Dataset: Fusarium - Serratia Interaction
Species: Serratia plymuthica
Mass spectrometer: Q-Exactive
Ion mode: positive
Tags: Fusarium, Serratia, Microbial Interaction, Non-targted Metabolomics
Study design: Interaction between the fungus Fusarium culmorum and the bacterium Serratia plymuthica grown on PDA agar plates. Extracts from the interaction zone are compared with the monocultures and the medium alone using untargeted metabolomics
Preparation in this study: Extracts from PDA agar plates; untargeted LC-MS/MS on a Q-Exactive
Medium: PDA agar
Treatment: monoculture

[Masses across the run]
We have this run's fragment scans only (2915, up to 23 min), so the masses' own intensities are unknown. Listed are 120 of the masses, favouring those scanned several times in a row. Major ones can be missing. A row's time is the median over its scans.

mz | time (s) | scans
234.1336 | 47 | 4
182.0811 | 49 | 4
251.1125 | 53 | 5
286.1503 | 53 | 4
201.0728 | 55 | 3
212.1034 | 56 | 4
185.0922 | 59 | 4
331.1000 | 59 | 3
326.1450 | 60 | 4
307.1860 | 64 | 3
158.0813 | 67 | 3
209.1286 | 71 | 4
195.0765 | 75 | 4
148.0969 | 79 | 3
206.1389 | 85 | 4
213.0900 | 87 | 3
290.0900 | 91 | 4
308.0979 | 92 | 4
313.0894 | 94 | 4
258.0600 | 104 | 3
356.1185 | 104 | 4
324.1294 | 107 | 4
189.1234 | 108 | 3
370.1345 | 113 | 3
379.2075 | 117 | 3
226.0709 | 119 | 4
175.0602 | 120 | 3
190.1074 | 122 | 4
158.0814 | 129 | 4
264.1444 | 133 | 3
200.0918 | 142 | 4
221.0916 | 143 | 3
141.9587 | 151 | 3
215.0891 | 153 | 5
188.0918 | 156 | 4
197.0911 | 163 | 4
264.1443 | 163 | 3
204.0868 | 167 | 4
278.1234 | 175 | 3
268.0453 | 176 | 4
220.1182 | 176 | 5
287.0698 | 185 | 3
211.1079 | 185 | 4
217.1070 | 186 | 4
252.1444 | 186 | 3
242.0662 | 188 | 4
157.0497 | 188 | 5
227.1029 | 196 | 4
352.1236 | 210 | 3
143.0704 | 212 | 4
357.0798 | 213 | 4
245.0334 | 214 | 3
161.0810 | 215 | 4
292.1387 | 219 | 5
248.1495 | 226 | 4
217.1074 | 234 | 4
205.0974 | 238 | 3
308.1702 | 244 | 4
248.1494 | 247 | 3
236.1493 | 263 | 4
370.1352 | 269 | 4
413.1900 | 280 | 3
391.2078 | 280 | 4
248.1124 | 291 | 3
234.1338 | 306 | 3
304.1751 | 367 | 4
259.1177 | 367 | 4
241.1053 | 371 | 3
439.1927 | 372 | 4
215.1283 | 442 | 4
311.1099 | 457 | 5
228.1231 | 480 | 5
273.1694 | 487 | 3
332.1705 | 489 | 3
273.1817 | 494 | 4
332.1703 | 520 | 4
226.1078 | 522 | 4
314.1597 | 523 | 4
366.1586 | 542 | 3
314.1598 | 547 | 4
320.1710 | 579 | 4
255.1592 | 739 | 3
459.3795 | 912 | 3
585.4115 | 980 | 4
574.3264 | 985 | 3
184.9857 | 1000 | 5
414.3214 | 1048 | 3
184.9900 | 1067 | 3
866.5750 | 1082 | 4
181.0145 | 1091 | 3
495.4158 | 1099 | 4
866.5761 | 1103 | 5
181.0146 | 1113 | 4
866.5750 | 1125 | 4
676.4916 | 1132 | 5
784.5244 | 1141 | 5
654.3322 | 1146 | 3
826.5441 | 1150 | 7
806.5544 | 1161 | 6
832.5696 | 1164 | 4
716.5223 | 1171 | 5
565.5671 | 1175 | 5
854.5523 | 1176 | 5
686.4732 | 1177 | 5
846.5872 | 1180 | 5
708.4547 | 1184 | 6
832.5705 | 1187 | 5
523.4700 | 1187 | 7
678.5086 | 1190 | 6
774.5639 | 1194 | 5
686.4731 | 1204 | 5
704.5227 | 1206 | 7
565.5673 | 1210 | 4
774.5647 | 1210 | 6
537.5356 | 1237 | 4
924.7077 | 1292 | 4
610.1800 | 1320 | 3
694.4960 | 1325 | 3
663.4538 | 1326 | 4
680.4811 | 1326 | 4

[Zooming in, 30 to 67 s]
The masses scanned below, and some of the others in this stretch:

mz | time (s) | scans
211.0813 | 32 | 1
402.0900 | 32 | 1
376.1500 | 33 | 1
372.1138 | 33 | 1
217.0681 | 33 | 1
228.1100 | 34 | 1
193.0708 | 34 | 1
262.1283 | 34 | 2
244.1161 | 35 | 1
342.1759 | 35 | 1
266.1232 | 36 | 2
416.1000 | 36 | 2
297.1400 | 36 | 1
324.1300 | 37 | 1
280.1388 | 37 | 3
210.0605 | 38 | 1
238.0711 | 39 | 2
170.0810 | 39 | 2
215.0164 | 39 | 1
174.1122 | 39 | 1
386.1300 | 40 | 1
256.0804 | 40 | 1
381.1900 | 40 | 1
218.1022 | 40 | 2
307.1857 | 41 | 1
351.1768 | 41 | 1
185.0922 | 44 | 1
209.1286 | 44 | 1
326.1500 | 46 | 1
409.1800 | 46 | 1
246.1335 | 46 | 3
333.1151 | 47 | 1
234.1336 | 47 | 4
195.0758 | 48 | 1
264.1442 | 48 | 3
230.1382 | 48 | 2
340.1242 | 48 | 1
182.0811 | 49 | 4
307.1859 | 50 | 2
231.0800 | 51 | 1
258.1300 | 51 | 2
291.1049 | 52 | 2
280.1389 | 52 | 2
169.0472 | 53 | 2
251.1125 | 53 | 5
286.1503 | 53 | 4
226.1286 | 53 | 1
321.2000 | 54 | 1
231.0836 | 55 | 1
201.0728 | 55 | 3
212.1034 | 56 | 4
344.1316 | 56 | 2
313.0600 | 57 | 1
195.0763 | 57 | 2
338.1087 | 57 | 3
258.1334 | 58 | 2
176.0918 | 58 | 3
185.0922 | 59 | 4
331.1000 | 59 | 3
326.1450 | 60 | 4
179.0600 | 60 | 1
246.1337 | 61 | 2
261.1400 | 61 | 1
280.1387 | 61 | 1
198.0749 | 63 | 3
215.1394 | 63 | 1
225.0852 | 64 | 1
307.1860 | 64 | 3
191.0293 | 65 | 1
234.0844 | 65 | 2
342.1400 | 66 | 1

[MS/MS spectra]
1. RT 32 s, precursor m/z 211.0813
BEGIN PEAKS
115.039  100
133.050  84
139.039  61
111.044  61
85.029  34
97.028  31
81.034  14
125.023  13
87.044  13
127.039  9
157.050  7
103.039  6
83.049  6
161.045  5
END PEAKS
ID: Likely formula C7H14O7 ([M+H]+, ion C7H15O7+). Estimated probability 0.99.
Possible structures for C7H14O7 [M+H]+ (probability): 21% methyl 2,3,4,5,6-pentahydroxyhexanoate, COC(=O)C(O)C(O)C(O)C(O)CO; 79% none of these
Fragment ions: 161.045 = C6H9O5+; 157.050 = C7H9O4+ loss of 3 H2O; 139.039 = C7H7O3+; 133.050 = C5H9O4+ loss of C2H6O3; 127.039 = C6H7O3+; 125.023 = C6H5O3+; 115.039 = C5H7O3+; 111.044 = C6H7O2+; 103.039 = C4H7O3+; 97.028 = C5H5O2+; 87.044 = C4H7O2+; 85.029 = C4H5O2+; 83.049 = C5H7O+; 81.034 = C5H5O+

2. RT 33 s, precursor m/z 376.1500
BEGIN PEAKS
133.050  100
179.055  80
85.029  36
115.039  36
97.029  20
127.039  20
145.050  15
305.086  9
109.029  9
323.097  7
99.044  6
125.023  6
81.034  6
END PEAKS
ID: By mass alone: 125.023 C6H5O3+, 115.039 C5H7O3+, 109.029 C6H5O2+, 99.044 C5H7O2+, 97.029 C5H5O2+, 85.029 C4H5O2+, 81.034 C5H5O+. Tentative formulas, best first: C18H22N3O6+ 0.47. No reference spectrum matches.

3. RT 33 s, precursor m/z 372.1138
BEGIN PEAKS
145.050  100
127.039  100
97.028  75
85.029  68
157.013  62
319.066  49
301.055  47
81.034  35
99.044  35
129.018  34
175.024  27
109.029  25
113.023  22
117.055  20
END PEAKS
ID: Likely formula C12H18O12 ([M+NH4]+, ion C12H22NO12+). Estimated probability 0.97.
Possible structures for C12H18O12 [M+NH4]+ (probability): 8% O=CC(O)C(O)C(O)C(O)COC(=O)CC(O)(CC(=O)O)C(=O)O; 3% O=C(O)CC(O)(CC(=O)OCC1OC(O)C(O)C(O)C1O)C(=O)O (in silico); 89% none of these
Fragment ions: 319.066 = C12H15O10+ loss of 2 H2O + NH3; 301.055 = C12H13O9+; 175.024 = C6H7O6+; 157.013 = C6H5O5+; 145.050 = C6H9O4+; 129.018 = C5H5O4+; 127.039 = C6H7O3+; 117.055 = C5H9O3+; 113.023 = C5H5O3+; 109.029 = C6H5O2+; 99.044 = C5H7O2+; 97.028 = C5H5O2+; 85.029 = C4H5O2+; 81.034 = C5H5O+

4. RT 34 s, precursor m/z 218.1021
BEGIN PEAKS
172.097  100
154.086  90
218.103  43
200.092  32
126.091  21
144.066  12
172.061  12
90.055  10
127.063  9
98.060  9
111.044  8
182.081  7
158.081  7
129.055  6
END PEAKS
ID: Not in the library, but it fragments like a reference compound (CCNC(CCC(=O)O)C(=O)O) offset by +42.0106 = +C2H2O. So [M+H]+ of C9H15NO5. The scaffold is a hypothesis.
Fragment ions: 218.103 = C9H16NO5+ (precursor); 200.092 = C9H14NO4+ loss of H2O; 172.097 = C8H14NO3+ loss of CH2O2; 172.061 = C7H10NO4+ loss of C2H6O; 158.081 = C7H12NO3+ loss of C2H4O2; 154.086 = C8H12NO2+ loss of CH2O2 + H2O; 126.091 = C7H12NO+ loss of C2H4O4

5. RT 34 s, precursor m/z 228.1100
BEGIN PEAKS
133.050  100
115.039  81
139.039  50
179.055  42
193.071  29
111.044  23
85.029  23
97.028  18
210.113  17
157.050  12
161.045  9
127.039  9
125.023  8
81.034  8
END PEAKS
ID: By mass alone: 81.034 C5H5O+. Formula: undetermined. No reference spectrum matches.

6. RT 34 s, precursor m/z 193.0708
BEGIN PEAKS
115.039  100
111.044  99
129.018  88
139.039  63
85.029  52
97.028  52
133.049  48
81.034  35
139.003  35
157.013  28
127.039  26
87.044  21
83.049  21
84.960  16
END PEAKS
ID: Appears at about the same time as scan 1, and together they fit one molecule, C7H14O7, as [M+H]+ there and [M+H-H2O]+ here. That would make the ion C7H13O6+.
Fragment ions: 139.039 = C7H7O3+ loss of 3 H2O; 133.049 = C5H9O4+ loss of C2H4O2; 129.018 = C5H5O4+; 127.039 = C6H7O3+; 115.039 = C5H7O3+ loss of C2H6O3; 111.044 = C6H7O2+; 97.028 = C5H5O2+; 87.044 = C4H7O2+; 85.029 = C4H5O2+; 83.049 = C5H7O+; 81.034 = C5H5O+

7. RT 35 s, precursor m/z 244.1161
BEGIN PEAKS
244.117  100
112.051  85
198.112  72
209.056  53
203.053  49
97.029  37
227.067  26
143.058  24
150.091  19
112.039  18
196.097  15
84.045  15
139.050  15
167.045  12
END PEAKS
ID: By mass alone: 112.051 C4H6N3O+, 112.039 C5H6NO2+, 97.029 C5H5O2+. Formula: undetermined. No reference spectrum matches.

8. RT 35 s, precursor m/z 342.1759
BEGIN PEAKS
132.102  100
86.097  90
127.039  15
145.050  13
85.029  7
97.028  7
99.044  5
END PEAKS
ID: Tentative formulas, best first: C13H28NO9+ 0.68. Assuming C13H28NO9+: assigned ions: 145.050 C6H9O4+, 127.039 C6H7O3+, 99.044 C5H7O2+, 97.028 C5H5O2+, 85.029 C4H5O2+. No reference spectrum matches.

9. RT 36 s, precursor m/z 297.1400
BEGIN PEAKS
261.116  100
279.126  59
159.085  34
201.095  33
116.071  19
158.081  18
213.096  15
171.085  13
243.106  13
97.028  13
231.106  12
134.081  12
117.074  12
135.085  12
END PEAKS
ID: By mass alone: 134.081 C5H12NO3+, 116.071 C5H10NO2+, 97.028 C5H5O2+. Formula: undetermined. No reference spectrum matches.

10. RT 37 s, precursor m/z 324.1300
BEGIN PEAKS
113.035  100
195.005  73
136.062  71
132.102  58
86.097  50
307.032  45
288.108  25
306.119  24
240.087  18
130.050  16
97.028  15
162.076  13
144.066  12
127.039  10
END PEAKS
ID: Tentative composition C12H22NO9+. A better scan would help confirm this.

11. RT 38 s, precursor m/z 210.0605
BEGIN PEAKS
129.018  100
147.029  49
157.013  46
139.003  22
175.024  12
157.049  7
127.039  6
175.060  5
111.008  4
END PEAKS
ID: Level 2: Citric acid | C6H8O7 | [M+NH4]+ | C(=O)(O)CC(O)(CC(=O)O)C(=O)O Isomers are not excluded.
Fragment ions: 175.024 = C6H7O6+ loss of H2O + NH3; 157.013 = C6H5O5+ loss of 2 H2O + NH3; 147.029 = C5H7O5+ loss of CH5NO2; 129.018 = C5H5O4+; 111.008 = C5H3O3+

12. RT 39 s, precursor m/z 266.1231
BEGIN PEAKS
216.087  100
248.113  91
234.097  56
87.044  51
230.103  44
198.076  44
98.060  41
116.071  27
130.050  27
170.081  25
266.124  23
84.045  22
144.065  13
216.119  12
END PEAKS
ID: Composition C10H20NO7+; not identified further. Estimated probability 1.00.
Fragment ions: 266.124 = C10H20NO7+ (precursor); 248.113 = C10H18NO6+ loss of H2O; 234.097 = C9H16NO6+ loss of CH4O; 230.103 = C10H16NO5+ loss of 2 H2O; 216.087 = C9H14NO5+; 198.076 = C9H12NO4+; 170.081 = C8H12NO3+; 144.065 = C6H10NO3+; 130.050 = C5H8NO3+; 116.071 = C5H10NO2+; 98.060 = C5H8NO+; 87.044 = C4H7O2+; 84.045 = C4H6NO+

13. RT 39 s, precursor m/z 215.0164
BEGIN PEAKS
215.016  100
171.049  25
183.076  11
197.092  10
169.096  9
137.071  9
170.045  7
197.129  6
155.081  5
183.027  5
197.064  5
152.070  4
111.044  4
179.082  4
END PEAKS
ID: Comes out with scan 11, and the two masses fit one molecule, C6H8O7, as [M+NH4]+ there and [M+Na]+ here. That would make the ion C6H8NaO7+.

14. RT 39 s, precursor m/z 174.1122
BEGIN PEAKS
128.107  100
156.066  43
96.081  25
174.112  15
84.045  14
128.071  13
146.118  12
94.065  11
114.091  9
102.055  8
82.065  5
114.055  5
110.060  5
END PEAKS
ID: Composition C8H16NO3+; not identified further. Possibly formed in the source. Estimated probability 1.00.
Fragment ions: 174.112 = C8H16NO3+ (precursor); 146.118 = C7H16NO2+ loss of CO; 128.107 = C7H14NO+ loss of CH2O2; 128.071 = C6H10NO2+ loss of C2H6O; 114.091 = C6H12NO+ loss of C2H4O2; 114.055 = C5H8NO2+ loss of C3H8O; 110.060 = C6H8NO+; 102.055 = C4H8NO2+ loss of C4H8O; 96.081 = C6H10N+ loss of C2H6O3; 94.065 = C6H8N+; 84.045 = C4H6NO+ loss of C4H10O2; 82.065 = C5H8N+ loss of C3H8O3

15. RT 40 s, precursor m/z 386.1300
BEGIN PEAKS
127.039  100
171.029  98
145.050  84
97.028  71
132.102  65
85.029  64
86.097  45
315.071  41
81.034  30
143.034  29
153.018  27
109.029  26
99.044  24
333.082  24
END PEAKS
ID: Composition C13H24NO12+; not identified further. Estimated probability 0.99.
Fragment ions: 333.082 = C13H17O10+ loss of 2 H2O + NH3; 315.071 = C13H15O9+; 171.029 = C7H7O5+; 153.018 = C7H5O4+; 145.050 = C6H9O4+; 143.034 = C6H7O4+; 127.039 = C6H7O3+; 109.029 = C6H5O2+; 99.044 = C5H7O2+; 97.028 = C5H5O2+; 85.029 = C4H5O2+; 81.034 = C5H5O+

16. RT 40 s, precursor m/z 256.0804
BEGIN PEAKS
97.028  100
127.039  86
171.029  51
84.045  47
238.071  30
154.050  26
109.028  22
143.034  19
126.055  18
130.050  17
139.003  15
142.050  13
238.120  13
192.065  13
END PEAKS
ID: Tentative composition C11H14NO6+. A better scan would help confirm this. Estimated probability 0.80.
Fragment ions: 238.071 = C11H12NO5+ loss of H2O; 192.065 = C10H10NO3+ loss of CH2O2 + H2O; 171.029 = C7H7O5+ loss of C4H7NO; 154.050 = C7H8NO3+; 143.034 = C6H7O4+; 142.050 = C6H8NO3+; 130.050 = C5H8NO3+; 127.039 = C6H7O3+; 126.055 = C6H8NO2+; 109.028 = C6H5O2+; 97.028 = C5H5O2+; 84.045 = C4H6NO+

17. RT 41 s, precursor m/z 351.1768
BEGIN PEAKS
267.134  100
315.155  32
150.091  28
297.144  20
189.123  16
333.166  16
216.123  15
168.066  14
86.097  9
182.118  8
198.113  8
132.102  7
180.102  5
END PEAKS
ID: Likely formula C14H26N2O8 ([M+H]+, ion C14H27N2O8+). Estimated probability 0.96.
Fragment ions: 333.166 = C14H25N2O7+ loss of H2O; 315.155 = C14H23N2O6+ loss of 2 H2O; 297.144 = C14H21N2O5+ loss of 3 H2O; 267.134 = C13H19N2O4+; 216.123 = C10H18NO4+; 198.113 = C10H16NO3+; 189.123 = C8H17N2O3+; 182.118 = C10H16NO2+; 180.102 = C10H14NO2+; 168.066 = C8H10NO3+; 150.091 = C9H12NO+; 132.102 = C6H14NO2+; 86.097 = C5H12N+

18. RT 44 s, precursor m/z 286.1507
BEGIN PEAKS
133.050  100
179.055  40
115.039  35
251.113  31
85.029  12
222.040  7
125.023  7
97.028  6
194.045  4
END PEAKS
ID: Likely formula C10H20O8 ([M+NH4]+, ion C10H24NO8+). Estimated probability 0.97.
Fragment ions: 251.113 = C10H19O7+ loss of H2O + NH3; 133.050 = C5H9O4+; 125.023 = C6H5O3+; 115.039 = C5H7O3+; 97.028 = C5H5O2+; 85.029 = C4H5O2+

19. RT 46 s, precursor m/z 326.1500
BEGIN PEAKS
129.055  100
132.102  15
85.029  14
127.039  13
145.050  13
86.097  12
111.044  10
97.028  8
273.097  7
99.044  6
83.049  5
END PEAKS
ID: Tentative formulas, best first: C18H20N3O3+ 0.56. Top candidate: [M+H]+ of C18H19N3O3. Assuming C18H20N3O3+: peaks explained: 132.102 C6H14NO2+, 129.055 C6H9O3+, 127.039 C6H7O3+, 111.044 C6H7O2+, 99.044 C5H7O2+, 97.028 C5H5O2+, 86.097 C5H12N+, 85.029 C4H5O2+, 83.049 C5H7O+. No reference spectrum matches.

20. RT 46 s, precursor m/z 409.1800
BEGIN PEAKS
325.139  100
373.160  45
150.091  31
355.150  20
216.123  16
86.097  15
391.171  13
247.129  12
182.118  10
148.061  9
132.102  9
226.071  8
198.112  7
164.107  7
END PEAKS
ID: Likely formula C16H28N2O10 ([M+H]+, ion C16H29N2O10+). Estimated probability 0.96. Class: Carboxylic acids and derivatives.
Possible structures for C16H28N2O10 [M+H]+ (probability): 11% N-(1-deoxyfructos-1-yl)-valyl-glutamate, CC(C)C(NCC1(O)OCC(O)C(O)C1O)C(=O)NC(CCC(=O)O)C(=O)O; 3% N-(1-deoxyfructos-1-yl)-isoleucyl-aspartate, CCC(C)C(NCC1(O)OCC(O)C(O)C1O)C(=O)NC(CC(=O)O)C(=O)O; 3% CC(C)C(NCC(=O)C(O)C(O)C(O)CO)C(=O)NC(CCC(=O)O)C(=O)O (in silico); 83% none of these
Fragment ions: 391.171 = C16H27N2O9+ loss of H2O; 373.160 = C16H25N2O8+ loss of 2 H2O; 355.150 = C16H23N2O7+ loss of 3 H2O; 325.139 = C15H21N2O6+; 247.129 = C10H19N2O5+; 216.123 = C10H18NO4+; 198.112 = C10H16NO3+; 182.118 = C10H16NO2+; 164.107 = C10H14NO+; 150.091 = C9H12NO+; 148.061 = C5H10NO4+; 132.102 = C6H14NO2+; 86.097 = C5H12N+

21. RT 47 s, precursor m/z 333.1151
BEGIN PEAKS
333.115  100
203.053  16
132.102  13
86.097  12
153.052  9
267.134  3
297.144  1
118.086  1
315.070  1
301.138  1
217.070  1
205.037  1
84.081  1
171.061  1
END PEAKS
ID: Precursor loses C6H12O6 to 153.052. By mass alone: 118.086 C5H12NO2+, 86.097 C5H12N+. Formula: undetermined. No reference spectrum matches.

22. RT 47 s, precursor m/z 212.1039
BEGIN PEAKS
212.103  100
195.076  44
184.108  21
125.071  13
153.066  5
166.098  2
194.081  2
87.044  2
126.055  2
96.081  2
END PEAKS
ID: Composition C9H14N3O3+; not identified further. Estimated probability 1.00.
Fragment ions: 212.103 = C9H14N3O3+ (precursor); 195.076 = C9H11N2O3+ loss of NH3; 184.108 = C8H14N3O2+ loss of CO; 166.098 = C8H12N3O+ loss of CH2O2; 153.066 = C7H9N2O2+ loss of C2H5NO; 126.055 = C6H8NO2+ loss of C3H6N2O; 125.071 = C6H9N2O+ loss of C3H5NO2; 96.081 = C6H10N+; 87.044 = C4H7O2+

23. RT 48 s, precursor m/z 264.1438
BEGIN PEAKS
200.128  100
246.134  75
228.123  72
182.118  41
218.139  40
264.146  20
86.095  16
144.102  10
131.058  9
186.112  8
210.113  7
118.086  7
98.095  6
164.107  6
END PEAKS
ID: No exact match. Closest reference: a known compound, CC(C)CC(NC(C=O)C(O)C(O)C(O)CO)C(=O)O ([M+H]+ 294.1547), shifted by -30.0106 (-CH2O). Formula C11H21NO6, [M+H]+. The formula is firmer than the structure.
Fragment ions: 264.146 = C11H22NO6+ (precursor); 246.134 = C11H20NO5+ loss of H2O; 228.123 = C11H18NO4+ loss of 2 H2O; 218.139 = C10H20NO4+ loss of CH2O2; 210.113 = C11H16NO3+ loss of 3 H2O; 200.128 = C10H18NO3+ loss of CH2O2 + H2O; 186.112 = C9H16NO3+ loss of C2H6O3; 182.118 = C10H16NO2+; 164.107 = C10H14NO+; 144.102 = C7H14NO2+

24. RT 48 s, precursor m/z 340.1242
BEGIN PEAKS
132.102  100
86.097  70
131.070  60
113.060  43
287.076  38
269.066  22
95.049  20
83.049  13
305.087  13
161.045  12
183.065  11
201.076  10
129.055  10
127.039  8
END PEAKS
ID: Tentative composition C12H22NO10+. Estimated probability 0.79.
Fragment ions: 305.087 = C12H17O9+ loss of H2O + NH3; 287.076 = C12H15O8+ loss of 2 H2O + NH3; 269.066 = C12H13O7+; 201.076 = C9H13O5+; 183.065 = C9H11O4+; 161.045 = C6H9O5+; 131.070 = C6H11O3+; 129.055 = C6H9O3+; 127.039 = C6H7O3+; 113.060 = C6H9O2+; 95.049 = C6H7O+; 83.049 = C5H7O+

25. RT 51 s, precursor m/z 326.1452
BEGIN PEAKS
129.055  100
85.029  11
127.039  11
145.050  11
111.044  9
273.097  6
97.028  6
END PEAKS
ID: Likely formula C12H20O9 ([M+NH4]+, ion C12H24NO9+). Estimated probability 0.99.
Fragment ions: 273.097 = C12H17O7+ loss of 2 H2O + NH3; 145.050 = C6H9O4+; 129.055 = C6H9O3+; 127.039 = C6H7O3+; 111.044 = C6H7O2+; 97.028 = C5H5O2+; 85.029 = C4H5O2+

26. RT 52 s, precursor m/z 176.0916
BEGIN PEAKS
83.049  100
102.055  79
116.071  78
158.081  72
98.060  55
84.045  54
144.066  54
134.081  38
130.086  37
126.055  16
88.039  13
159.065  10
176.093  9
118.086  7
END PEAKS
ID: Composition C7H14NO4+; not identified further. Estimated probability 1.00.
Fragment ions: 176.093 = C7H14NO4+ (precursor); 159.065 = C7H11O4+ loss of NH3; 158.081 = C7H12NO3+ loss of H2O; 144.066 = C6H10NO3+ loss of CH4O; 134.081 = C5H12NO3+ loss of C2H2O; 130.086 = C6H12NO2+ loss of CH2O2; 126.055 = C6H8NO2+; 118.086 = C5H12NO2+ loss of C2H2O2; 116.071 = C5H10NO2+ loss of C2H4O2; 102.055 = C4H8NO2+ loss of C3H6O2; 98.060 = C5H8NO+ loss of C2H6O3; 88.039 = C3H6NO2+ loss of C4H8O2; 84.045 = C4H6NO+ loss of C3H8O3; 83.049 = C5H7O+ loss of C2H7NO3

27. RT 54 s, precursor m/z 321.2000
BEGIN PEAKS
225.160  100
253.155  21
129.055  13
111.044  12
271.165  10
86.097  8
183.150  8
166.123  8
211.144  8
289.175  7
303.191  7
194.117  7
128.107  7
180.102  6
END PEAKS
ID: Likely formula C14H28N2O6 ([M+H]+, ion C14H29N2O6+). Estimated probability 0.93.
Fragment ions: 303.191 = C14H27N2O5+ loss of H2O; 289.175 = C13H25N2O5+ loss of CH4O; 271.165 = C13H23N2O4+; 253.155 = C13H21N2O3+; 225.160 = C12H21N2O2+; 211.144 = C11H19N2O2+; 194.117 = C11H16NO2+; 183.150 = C10H19N2O+; 166.123 = C10H16NO+; 129.055 = C6H9O3+; 128.107 = C7H14NO+; 111.044 = C6H7O2+; 86.097 = C5H12N+

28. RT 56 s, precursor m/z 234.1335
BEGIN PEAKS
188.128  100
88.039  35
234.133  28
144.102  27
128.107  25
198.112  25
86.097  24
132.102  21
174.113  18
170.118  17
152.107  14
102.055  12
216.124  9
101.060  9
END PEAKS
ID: Likely formula C10H19NO5 ([M+H]+, ion C10H20NO5+). Estimated probability 0.94. Class: Carboxylic acids and derivatives.
Possible structures for C10H19NO5 [M+H]+ (probability): 16% CC(C)CC(NCC(O)CC(=O)O)C(=O)O (in silico); 11% CC(C)CC(NCCC(O)C(=O)O)C(=O)O; 73% none of these
Fragment ions: 234.133 = C10H20NO5+ (precursor); 216.124 = C10H18NO4+ loss of H2O; 198.112 = C10H16NO3+ loss of 2 H2O; 188.128 = C9H18NO3+ loss of CH2O2; 174.113 = C8H16NO3+ loss of C2H4O2; 170.118 = C9H16NO2+ loss of CH2O2 + H2O; 152.107 = C9H14NO+; 144.102 = C7H14NO2+ loss of C3H6O3; 132.102 = C6H14NO2+; 128.107 = C7H14NO+; 102.055 = C4H8NO2+; 101.060 = C5H9O2+; 88.039 = C3H6NO2+; 86.097 = C5H12N+

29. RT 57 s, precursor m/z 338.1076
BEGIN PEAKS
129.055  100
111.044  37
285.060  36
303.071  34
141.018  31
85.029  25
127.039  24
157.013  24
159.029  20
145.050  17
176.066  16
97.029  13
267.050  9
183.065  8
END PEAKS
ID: Composition C12H20NO10+; not identified further. Estimated probability 1.00.
Fragment ions: 303.071 = C12H15O9+ loss of H2O + NH3; 285.060 = C12H13O8+ loss of 2 H2O + NH3; 267.050 = C12H11O7+; 183.065 = C9H11O4+; 159.029 = C6H7O5+; 157.013 = C6H5O5+; 145.050 = C6H9O4+; 141.018 = C6H5O4+; 129.055 = C6H9O3+; 127.039 = C6H7O3+; 111.044 = C6H7O2+; 97.029 = C5H5O2+; 85.029 = C4H5O2+

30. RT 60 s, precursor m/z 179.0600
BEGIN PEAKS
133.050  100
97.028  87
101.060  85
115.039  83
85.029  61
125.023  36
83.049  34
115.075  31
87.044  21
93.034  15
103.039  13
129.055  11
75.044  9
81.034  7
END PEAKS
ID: By mass alone: 115.075 C6H11O2+, 103.039 C4H7O3+, 101.060 C5H9O2+, 87.044 C4H7O2+, 85.029 C4H5O2+, 83.049 C5H7O+, 75.044 C3H7O2+. Formula: undetermined. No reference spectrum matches.

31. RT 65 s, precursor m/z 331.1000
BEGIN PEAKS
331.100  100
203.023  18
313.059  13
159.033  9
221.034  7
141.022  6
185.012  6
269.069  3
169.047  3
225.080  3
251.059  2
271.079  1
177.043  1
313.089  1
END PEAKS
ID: This mass peaks at the same time as that of scan 25, and together they fit one molecule, C12H20O9, as [M+NH4]+ there and [M+Na]+ here. That would make the ion C12H20NaO9+.

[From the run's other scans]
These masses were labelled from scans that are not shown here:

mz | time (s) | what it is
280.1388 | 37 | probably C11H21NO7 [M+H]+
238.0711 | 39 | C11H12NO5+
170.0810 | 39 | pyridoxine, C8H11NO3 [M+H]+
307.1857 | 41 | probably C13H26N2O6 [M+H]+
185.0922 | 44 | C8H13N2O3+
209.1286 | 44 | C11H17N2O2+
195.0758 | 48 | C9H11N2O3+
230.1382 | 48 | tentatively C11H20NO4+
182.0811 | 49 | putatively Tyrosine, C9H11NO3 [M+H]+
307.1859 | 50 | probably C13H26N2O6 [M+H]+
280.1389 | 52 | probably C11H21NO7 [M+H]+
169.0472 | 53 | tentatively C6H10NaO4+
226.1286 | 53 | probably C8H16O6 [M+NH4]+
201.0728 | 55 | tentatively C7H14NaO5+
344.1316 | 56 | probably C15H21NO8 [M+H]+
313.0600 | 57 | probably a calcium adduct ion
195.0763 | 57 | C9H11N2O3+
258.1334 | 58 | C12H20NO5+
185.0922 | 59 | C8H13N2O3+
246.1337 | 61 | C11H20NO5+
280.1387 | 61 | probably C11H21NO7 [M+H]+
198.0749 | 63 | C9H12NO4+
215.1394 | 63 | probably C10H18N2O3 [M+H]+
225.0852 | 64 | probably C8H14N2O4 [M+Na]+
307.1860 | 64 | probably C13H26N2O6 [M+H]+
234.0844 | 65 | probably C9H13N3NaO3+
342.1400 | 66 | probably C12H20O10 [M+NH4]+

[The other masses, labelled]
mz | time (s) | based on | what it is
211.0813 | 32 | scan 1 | probably C7H14O7 [M+H]+
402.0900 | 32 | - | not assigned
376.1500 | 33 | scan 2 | not assigned
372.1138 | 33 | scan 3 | probably C12H18O12 [M+NH4]+
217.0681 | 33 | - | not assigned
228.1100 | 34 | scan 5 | not assigned
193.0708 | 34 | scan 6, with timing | probably [M+H-H2O]+ of the molecule that gives 211.0813 (C7H14O7)
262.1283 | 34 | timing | probably [M+H-H2O]+ of the molecule that gives 280.1388 (C11H21NO7)
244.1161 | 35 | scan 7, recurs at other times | not assigned (perhaps background, or a peak's tail)
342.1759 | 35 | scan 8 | not assigned
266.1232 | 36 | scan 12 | C10H20NO7+
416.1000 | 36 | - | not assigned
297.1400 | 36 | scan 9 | not assigned
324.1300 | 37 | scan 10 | tentatively C12H22NO9+
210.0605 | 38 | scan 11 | putatively Citric acid, C6H8O7 [M+NH4]+
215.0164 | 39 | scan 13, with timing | probably [M+Na]+ of the molecule that gives 210.0605 (putatively Citric acid)
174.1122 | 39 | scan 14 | C8H16NO3+
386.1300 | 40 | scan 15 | C13H24NO12+
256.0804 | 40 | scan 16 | tentatively C11H14NO6+
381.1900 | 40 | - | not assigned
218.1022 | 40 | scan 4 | probably C9H15NO5 [M+H]+
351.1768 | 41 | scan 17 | probably C14H26N2O8 [M+H]+
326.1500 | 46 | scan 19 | not assigned
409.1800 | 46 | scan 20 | probably C16H28N2O10 [M+H]+
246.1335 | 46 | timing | probably [M+H-H2O]+ of the molecule that gives 264.1442 (C11H21NO6)
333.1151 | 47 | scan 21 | not assigned
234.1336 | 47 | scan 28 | probably C10H19NO5 [M+H]+
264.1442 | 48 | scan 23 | probably C11H21NO6 [M+H]+
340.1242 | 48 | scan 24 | tentatively C12H22NO10+
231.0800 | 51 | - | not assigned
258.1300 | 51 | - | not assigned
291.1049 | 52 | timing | probably [M+Na]+ of the molecule that gives 286.1503 (C10H20O8)
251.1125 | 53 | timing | probably [M+H-H2O]+ of the molecule that gives 286.1503 (C10H20O8)
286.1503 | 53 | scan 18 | probably C10H20O8 [M+NH4]+
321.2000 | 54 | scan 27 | probably C14H28N2O6 [M+H]+
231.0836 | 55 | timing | probably [M+Na]+ of the molecule that gives 226.1286 (C8H16O6)
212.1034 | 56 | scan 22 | C9H14N3O3+
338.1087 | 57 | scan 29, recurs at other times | C12H20NO10+ (perhaps background, or a peak's tail)
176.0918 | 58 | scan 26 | C7H14NO4+
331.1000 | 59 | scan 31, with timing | probably [M+Na]+ of the molecule that gives 326.1450 (C12H20O9)
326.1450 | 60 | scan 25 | probably C12H20O9 [M+NH4]+
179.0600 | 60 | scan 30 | not assigned
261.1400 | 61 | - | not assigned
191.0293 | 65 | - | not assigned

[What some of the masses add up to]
- At 32 s, 2 masses probably come from one molecule, C7H14O7: 211.0813 [M+H]+ and 193.0708 [M+H-H2O]+.
- At 37 s, 2 masses probably come from one molecule, C11H21NO7: 280.1388 [M+H]+ and 262.1283 [M+H-H2O]+.
- At 38 s, 2 masses probably come from one molecule, putatively Citric acid (C6H8O7): 210.0605 [M+NH4]+ and 215.0164 [M+Na]+.
- At 48 s, 2 masses probably come from one molecule, C11H21NO6: 264.1442 [M+H]+ and 246.1335 [M+H-H2O]+.
- At 53 s, 3 masses probably come from one molecule, C10H20O8: 286.1503 [M+NH4]+, 291.1049 [M+Na]+ and 251.1125 [M+H-H2O]+.
- At 53 s, 2 masses probably come from one molecule, C8H16O6: 226.1286 [M+NH4]+ and 231.0836 [M+Na]+.
- At 60 s, 2 masses probably come from one molecule, C12H20O9: 326.1450 [M+NH4]+ and 331.1000 [M+Na]+.